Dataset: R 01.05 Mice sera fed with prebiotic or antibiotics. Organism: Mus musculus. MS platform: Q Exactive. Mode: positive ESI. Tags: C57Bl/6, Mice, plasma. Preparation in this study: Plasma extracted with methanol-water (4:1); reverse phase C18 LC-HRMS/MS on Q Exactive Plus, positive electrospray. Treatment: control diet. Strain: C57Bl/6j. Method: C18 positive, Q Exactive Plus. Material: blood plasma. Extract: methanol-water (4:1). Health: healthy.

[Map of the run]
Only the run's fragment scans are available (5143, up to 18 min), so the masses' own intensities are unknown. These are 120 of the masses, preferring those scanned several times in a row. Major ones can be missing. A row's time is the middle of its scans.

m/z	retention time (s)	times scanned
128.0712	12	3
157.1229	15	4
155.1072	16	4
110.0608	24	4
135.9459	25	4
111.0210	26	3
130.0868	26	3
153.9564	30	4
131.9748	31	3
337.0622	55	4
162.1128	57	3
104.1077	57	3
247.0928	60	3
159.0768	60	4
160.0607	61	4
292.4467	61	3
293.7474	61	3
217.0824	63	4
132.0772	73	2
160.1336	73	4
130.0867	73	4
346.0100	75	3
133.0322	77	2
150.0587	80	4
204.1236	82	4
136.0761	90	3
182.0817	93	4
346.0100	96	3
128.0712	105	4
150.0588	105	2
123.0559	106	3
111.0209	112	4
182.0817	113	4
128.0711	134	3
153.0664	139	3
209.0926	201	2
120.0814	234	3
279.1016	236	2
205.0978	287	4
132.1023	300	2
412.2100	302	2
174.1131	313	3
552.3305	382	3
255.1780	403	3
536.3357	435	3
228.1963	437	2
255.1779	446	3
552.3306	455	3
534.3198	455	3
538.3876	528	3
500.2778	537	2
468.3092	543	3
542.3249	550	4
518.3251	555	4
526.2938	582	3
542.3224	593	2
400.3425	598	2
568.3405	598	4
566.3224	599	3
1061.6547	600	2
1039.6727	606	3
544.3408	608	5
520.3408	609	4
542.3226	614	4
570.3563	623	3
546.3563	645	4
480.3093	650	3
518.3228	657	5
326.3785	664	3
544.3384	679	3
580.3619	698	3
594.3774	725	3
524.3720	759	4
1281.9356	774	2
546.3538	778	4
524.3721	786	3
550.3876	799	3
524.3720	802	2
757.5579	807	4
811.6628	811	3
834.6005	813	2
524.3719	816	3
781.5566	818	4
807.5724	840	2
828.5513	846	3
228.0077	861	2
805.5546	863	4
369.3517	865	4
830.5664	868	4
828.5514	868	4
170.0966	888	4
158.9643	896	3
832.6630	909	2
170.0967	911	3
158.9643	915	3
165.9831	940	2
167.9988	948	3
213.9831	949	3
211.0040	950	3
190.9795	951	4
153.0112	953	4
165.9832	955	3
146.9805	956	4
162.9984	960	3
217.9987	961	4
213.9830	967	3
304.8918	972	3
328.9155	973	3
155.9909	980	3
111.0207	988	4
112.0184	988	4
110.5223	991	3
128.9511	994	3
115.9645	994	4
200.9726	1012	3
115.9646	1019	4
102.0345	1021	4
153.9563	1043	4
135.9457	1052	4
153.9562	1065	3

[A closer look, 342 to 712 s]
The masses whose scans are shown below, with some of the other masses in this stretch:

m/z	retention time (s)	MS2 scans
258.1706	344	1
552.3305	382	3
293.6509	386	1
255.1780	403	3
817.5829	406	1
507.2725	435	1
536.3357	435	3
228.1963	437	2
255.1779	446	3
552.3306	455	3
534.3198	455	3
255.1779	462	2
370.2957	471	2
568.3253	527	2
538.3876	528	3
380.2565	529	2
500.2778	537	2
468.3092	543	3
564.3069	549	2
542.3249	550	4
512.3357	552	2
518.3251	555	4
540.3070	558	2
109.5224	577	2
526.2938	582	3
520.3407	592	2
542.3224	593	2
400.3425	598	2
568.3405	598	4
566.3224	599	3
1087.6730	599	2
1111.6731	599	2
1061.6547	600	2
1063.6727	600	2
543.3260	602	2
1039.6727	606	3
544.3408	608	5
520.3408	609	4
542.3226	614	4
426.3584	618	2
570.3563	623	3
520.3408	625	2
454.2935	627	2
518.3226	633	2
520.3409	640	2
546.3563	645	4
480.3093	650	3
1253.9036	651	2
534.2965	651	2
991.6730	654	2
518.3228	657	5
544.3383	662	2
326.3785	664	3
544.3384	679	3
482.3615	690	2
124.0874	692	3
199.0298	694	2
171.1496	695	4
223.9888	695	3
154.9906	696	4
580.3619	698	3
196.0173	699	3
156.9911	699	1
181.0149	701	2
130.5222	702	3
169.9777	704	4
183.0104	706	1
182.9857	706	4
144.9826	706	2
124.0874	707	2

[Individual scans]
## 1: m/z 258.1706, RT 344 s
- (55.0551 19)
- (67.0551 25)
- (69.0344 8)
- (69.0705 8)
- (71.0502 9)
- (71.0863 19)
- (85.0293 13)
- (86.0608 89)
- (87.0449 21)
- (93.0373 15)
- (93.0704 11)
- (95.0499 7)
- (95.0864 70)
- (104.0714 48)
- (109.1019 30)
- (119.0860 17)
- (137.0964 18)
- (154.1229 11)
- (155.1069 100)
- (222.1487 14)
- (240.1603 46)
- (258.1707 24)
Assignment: Ion C13H24NO4+, likely [M+H]+ of C13H23NO4; structure open. Confidence 0.87.
Fragment ions:
55.0551: C4H7+
67.0551: C5H7+
69.0344: C4H5O+
69.0705: C5H9+
71.0502: C4H7O+
71.0863: C5H11+
85.0293: C4H5O2+
86.0608: C4H8NO+
87.0449: C4H7O2+
93.0704: C7H9+
95.0499: C6H7O+
95.0864: C7H11+
104.0714: C4H10NO2+
109.1019: C8H13+
119.0860: C9H11+
137.0964: C9H13O+
154.1229: C9H16NO+
155.1069: C9H15O2+
240.1603: C13H22NO3+ (loss of H2O)
258.1707: C13H24NO4+ precursor

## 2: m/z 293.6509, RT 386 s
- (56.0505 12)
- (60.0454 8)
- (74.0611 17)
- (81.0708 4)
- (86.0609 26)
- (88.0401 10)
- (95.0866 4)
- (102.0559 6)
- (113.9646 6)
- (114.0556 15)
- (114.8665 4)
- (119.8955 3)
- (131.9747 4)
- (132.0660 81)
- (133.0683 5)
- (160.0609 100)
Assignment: By mass alone: 88.0401 C3H6NO2+, 86.0609 C4H8NO+, 74.0611 C3H8NO+, 60.0454 C2H6NO+. No confident formula. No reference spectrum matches.

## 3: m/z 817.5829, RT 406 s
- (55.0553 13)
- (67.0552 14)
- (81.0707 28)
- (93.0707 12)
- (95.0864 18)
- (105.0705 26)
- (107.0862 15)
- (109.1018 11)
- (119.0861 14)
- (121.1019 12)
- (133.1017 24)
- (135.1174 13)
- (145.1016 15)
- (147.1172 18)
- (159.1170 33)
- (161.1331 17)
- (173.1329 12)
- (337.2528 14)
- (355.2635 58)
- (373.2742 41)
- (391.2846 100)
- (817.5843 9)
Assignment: Composition C48H81O10+; not identified further. Confidence 1.00. Class: Steroids and steroid derivatives.
Fragment ions:
55.0553: C4H7+
67.0552: C5H7+
81.0707: C6H9+
93.0707: C7H9+
95.0864: C7H11+
105.0705: C8H9+
107.0862: C8H11+
109.1018: C8H13+
119.0861: C9H11+
121.1019: C9H13+
133.1017: C10H13+
135.1174: C10H15+
145.1016: C11H13+
147.1172: C11H15+
159.1170: C12H15+
161.1331: C12H17+
173.1329: C13H17+
817.5843: C48H81O10+ precursor

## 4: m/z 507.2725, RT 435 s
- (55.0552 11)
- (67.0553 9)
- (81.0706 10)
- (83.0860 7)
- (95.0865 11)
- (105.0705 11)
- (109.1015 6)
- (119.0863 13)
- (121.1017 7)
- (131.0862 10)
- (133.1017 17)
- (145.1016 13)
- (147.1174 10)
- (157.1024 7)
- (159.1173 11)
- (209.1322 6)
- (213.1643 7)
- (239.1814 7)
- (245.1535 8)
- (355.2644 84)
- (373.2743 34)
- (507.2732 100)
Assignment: By mass alone: 159.1173 C12H15+, 157.1024 C12H13+, 147.1174 C11H15+, 145.1016 C11H13+, 133.1017 C10H13+, 131.0862 C10H11+, 121.1017 C9H13+, 119.0863 C9H11+, 109.1015 C8H13+, 105.0705 C8H9+, 95.0865 C7H11+, 83.0860 C6H11+, 81.0706 C6H9+, 67.0553 C5H7+, 55.0552 C4H7+. Tentative formulas, best first: C29H40NaO6+, score 0.38. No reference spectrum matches.

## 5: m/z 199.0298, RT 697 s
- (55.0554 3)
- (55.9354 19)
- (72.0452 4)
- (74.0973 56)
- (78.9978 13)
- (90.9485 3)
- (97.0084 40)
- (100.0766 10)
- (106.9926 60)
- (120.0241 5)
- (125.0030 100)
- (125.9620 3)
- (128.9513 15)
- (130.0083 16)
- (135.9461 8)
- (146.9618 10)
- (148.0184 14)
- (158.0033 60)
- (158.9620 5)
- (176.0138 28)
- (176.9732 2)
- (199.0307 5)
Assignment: No confident formula. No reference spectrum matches.

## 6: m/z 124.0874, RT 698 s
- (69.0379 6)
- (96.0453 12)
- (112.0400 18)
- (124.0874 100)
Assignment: Ion formula probably C6H10N3+.

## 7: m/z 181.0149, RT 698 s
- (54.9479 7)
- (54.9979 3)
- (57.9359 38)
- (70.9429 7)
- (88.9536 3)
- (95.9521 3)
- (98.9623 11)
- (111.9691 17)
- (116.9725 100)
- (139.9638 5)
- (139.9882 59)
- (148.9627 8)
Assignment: Reads as inorganic or metal-containing ion. Confidence 0.80.

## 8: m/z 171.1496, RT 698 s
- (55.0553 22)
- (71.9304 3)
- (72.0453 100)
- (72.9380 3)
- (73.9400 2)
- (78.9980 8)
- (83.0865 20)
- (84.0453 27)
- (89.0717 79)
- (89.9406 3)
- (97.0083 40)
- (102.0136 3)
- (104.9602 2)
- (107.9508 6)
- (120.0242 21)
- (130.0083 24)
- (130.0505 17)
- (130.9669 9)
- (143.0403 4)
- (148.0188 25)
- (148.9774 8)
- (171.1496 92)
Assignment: Ion C9H19N2O+, likely [M+H]+ of C9H18N2O; structure open. Confidence 0.81.
Candidates for C9H18N2O [M+H]+, with the chance of each:
0.49 3-Cyclohexyl-1,1-dimethylurea, CN(C)C(=O)NC1CCCCC1
0.51 not listed
Fragment ions:
55.0553: C4H7+
72.0453: C3H6NO+ (loss of C6H13N)
83.0865: C6H11+ (loss of C3H8N2O)
84.0453: C4H6NO+ (loss of C5H13N)
89.0717: C3H9N2O+ (loss of C6H10)
171.1496: C9H19N2O+ precursor

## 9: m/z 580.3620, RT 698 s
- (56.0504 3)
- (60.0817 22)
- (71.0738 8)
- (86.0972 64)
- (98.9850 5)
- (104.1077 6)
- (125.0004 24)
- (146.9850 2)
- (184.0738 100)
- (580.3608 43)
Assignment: Ion C28H55NO9P+, likely [M+H]+ of C28H54NO9P; structure open. Confidence 0.78. Class: Glycerophospholipids.
Fragment ions:
60.0817: C3H10N+
86.0972: C5H12N+
98.9850: H4O4P+
104.1077: C5H14NO+
125.0004: C2H6O4P+
184.0738: C5H15NO4P+
580.3608: C28H55NO9P+ precursor

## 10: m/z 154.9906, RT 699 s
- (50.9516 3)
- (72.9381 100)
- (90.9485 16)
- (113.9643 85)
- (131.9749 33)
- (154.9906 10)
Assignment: Reads as inorganic or metal-containing ion. Confidence 0.80.

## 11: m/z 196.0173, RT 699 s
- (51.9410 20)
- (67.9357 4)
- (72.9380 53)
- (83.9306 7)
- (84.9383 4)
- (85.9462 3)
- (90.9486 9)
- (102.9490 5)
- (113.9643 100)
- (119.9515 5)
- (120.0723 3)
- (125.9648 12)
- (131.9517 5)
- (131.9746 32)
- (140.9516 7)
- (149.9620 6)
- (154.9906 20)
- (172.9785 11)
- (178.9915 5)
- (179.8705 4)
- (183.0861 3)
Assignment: Reads as inorganic or metal-containing ion. Confidence 0.80.

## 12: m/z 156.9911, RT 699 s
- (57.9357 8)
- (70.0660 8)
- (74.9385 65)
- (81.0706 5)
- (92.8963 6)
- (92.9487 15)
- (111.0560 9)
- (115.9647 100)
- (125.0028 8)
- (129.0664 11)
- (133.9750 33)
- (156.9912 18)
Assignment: Reads as inorganic or metal-containing ion. Confidence 0.80.

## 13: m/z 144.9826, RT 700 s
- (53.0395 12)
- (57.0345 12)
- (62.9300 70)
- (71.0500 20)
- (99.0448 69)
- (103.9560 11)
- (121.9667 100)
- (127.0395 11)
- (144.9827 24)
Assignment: Reads as inorganic or metal-containing ion. A better scan would help confirm this. Confidence 0.78.

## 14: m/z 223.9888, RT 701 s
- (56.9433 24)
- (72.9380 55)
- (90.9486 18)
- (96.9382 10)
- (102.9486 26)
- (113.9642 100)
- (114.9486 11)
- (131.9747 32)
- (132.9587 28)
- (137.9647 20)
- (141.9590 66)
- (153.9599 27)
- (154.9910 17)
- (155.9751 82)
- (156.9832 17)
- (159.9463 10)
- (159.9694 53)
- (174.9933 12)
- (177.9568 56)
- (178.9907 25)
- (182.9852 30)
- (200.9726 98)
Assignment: Reads as inorganic or metal-containing ion. Confidence 0.80.

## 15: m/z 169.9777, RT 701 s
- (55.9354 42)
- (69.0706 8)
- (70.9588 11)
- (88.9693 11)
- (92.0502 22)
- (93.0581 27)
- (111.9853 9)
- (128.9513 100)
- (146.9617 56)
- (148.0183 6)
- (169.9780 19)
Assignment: Reads as inorganic or metal-containing ion. Confidence 0.80.

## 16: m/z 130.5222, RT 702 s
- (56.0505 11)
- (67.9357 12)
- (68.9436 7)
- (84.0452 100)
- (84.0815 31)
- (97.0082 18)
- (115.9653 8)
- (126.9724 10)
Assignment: No confident formula. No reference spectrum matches.

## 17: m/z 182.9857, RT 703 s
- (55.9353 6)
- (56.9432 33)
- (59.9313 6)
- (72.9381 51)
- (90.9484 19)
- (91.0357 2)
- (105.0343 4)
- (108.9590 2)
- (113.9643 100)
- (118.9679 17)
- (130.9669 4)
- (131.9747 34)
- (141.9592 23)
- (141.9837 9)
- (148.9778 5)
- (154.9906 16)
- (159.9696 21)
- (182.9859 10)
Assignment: Reads as inorganic or metal-containing ion. Confidence 0.80.

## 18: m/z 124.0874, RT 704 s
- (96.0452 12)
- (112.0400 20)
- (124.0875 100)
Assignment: Ion formula probably C6H10N3+.

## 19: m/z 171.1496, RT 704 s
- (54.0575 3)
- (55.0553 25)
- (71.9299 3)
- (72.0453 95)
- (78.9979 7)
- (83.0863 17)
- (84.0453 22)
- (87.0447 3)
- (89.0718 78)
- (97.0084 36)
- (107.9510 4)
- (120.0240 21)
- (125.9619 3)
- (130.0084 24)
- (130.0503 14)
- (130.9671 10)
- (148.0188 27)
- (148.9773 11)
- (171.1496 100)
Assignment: Ion C9H19N2O+, likely [M+H]+ of C9H18N2O; structure open. Confidence 0.78.
Candidates for C9H18N2O [M+H]+, with the chance of each:
0.43 3-Cyclohexyl-1,1-dimethylurea, CN(C)C(=O)NC1CCCCC1
0.57 not listed
Fragment ions:
55.0553: C4H7+
72.0453: C3H6NO+ (loss of C6H13N)
83.0863: C6H11+ (loss of C3H8N2O)
84.0453: C4H6NO+ (loss of C5H13N)
89.0718: C3H9N2O+ (loss of C6H10)
171.1496: C9H19N2O+ precursor

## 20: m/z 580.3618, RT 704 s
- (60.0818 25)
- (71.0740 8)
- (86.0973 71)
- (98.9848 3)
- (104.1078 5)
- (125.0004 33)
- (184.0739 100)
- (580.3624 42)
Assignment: Ion C28H55NO9P+, likely [M+H]+ of C28H54NO9P; structure open. Confidence 0.79. Class: Glycerophospholipids.
Fragment ions:
60.0818: C3H10N+
86.0973: C5H12N+
104.1078: C5H14NO+
125.0004: C2H6O4P+
184.0739: C5H15NO4P+
580.3624: C28H55NO9P+ precursor

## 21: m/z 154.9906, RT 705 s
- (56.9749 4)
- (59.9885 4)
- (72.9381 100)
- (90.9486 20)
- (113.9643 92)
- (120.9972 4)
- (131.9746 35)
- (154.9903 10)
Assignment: Reads as inorganic or metal-containing ion. Confidence 0.80.

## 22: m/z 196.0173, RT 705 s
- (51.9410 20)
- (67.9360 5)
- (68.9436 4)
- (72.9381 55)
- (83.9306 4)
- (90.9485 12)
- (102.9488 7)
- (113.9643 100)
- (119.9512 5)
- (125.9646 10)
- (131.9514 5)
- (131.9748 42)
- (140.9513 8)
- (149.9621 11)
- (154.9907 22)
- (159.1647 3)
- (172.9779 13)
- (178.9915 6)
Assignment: Reads as inorganic or metal-containing ion. Confidence 0.80.

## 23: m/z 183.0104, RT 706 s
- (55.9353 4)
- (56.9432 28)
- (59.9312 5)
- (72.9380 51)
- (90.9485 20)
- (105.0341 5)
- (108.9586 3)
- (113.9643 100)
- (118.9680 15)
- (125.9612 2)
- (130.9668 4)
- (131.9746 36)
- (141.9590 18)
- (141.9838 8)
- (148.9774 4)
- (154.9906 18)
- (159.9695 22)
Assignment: Reads as inorganic or metal-containing ion. Confidence 0.80.

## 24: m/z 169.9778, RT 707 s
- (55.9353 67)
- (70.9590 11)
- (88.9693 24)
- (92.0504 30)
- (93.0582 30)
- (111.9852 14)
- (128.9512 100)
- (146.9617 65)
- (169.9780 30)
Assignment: Reads as inorganic or metal-containing ion. Confidence 0.80.

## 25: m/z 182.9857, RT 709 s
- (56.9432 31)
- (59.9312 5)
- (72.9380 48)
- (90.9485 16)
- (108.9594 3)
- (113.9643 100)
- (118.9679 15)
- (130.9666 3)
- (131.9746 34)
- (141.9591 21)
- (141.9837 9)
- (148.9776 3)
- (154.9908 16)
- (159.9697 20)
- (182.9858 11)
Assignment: Reads as inorganic or metal-containing ion. Confidence 0.80.

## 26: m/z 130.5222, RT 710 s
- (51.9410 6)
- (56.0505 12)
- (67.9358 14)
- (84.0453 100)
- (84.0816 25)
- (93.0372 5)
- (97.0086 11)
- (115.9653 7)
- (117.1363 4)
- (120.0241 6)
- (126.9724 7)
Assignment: No confident formula. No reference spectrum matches.

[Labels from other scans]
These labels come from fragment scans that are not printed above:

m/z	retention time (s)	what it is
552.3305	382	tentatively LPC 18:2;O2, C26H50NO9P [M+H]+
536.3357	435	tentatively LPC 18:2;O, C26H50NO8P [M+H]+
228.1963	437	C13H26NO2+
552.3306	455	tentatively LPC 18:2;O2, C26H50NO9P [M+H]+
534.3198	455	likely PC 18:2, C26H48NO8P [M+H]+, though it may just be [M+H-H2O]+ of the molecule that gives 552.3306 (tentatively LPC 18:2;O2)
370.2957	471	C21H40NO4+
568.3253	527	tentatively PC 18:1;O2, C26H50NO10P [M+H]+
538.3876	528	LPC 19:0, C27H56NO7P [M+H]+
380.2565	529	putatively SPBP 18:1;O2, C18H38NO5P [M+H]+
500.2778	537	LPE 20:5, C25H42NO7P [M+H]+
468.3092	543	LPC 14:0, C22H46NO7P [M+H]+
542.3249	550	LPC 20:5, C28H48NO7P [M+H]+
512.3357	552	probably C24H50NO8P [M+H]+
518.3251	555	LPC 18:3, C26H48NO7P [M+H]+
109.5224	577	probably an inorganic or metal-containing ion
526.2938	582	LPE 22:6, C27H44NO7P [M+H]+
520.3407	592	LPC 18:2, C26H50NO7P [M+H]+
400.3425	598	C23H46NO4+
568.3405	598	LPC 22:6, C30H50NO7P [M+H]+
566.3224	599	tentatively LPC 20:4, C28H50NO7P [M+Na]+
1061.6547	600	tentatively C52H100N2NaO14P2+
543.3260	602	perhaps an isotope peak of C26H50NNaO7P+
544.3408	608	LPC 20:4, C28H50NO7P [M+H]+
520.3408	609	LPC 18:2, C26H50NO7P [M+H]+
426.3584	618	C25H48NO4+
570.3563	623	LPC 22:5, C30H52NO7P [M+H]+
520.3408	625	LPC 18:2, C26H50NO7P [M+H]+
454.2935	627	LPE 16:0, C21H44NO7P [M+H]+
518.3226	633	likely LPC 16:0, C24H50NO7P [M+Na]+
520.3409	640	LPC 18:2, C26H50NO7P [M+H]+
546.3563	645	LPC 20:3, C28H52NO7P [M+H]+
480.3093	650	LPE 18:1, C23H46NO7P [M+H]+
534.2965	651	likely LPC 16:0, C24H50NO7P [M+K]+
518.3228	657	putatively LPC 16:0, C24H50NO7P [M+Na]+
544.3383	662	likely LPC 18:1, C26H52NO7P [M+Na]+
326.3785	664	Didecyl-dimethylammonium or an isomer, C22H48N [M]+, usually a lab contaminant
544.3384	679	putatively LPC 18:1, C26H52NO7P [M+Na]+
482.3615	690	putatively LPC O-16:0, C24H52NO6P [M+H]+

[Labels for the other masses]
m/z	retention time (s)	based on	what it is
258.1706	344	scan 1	probably C13H23NO4 [M+H]+
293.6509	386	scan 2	unlabelled
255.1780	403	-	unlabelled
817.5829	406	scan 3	C48H81O10+
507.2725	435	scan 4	unlabelled
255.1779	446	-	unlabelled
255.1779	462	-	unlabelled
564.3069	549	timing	probably [M+Na]+ of the molecule that gives 542.3249 (LPC 20:5)
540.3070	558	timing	probably [M+Na]+ of the molecule that gives 518.3251 (LPC 18:3)
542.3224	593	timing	probably [M+Na]+ of the molecule that gives 520.3407 (LPC 18:2)
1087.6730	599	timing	probably [2M+H]+ of the molecule that gives 566.3224 (tentatively LPC 20:4)
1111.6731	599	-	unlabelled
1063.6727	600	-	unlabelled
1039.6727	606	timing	probably [2M+H]+ of the molecule that gives 520.3408 (LPC 18:2)
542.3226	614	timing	probably [M+Na]+ of the molecule that gives 520.3408 (LPC 18:2)
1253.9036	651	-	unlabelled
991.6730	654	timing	probably [2M+H]+ of the molecule that gives 518.3228 (putatively LPC 16:0)
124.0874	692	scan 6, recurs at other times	tentatively C6H10N3+ (perhaps background, or a peak's tail)
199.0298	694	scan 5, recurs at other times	unlabelled (perhaps background, or a peak's tail)
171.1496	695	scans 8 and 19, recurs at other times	probably C9H18N2O [M+H]+ (perhaps background, or a peak's tail)
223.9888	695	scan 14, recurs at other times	probably an inorganic or metal-containing ion (perhaps background, or a peak's tail)
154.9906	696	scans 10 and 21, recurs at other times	probably an inorganic or metal-containing ion (perhaps background, or a peak's tail)
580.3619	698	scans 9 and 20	probably C28H54NO9P [M+H]+
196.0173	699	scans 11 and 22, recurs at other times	probably an inorganic or metal-containing ion (perhaps background, or a peak's tail)
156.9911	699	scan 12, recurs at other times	probably an inorganic or metal-containing ion (perhaps background, or a peak's tail)
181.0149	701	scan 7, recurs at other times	probably an inorganic or metal-containing ion (perhaps background, or a peak's tail)
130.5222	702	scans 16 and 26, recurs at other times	unlabelled (perhaps background, or a peak's tail)
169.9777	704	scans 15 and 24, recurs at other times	probably an inorganic or metal-containing ion (perhaps background, or a peak's tail)
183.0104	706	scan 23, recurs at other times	probably an inorganic or metal-containing ion (perhaps background, or a peak's tail)
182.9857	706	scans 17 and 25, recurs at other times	probably an inorganic or metal-containing ion (perhaps background, or a peak's tail)
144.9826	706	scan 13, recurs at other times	probably an inorganic or metal-containing ion (perhaps background, or a peak's tail)
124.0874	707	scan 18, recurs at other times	tentatively C6H10N3+ (perhaps background, or a peak's tail)

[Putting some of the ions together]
- At 550 s, 2 masses probably come from one molecule, LPC 20:5 (C28H48NO7P): 542.3249 [M+H]+ and 564.3069 [M+Na]+.
- At 555 s, 2 masses probably come from one molecule, LPC 18:3 (C26H48NO7P): 518.3251 [M+H]+ and 540.3070 [M+Na]+.
- At 592 s, 2 masses probably come from one molecule, LPC 18:2 (C26H50NO7P): 520.3407 [M+H]+ and 542.3224 [M+Na]+.
- At 599 s, 2 masses probably come from one molecule, tentatively LPC 20:4 (C28H50NO7P): 566.3224 [M+Na]+ and 1087.6730 [2M+H]+.
- At 609 s, 3 masses probably come from one molecule, LPC 18:2 (C26H50NO7P): 520.3408 [M+H]+, 542.3226 [M+Na]+ and 1039.6727 [2M+H]+.
- At 657 s, 2 masses probably come from one molecule, putatively LPC 16:0 (C24H50NO7P): 518.3228 [M+Na]+ and 991.6730 [2M+H]+.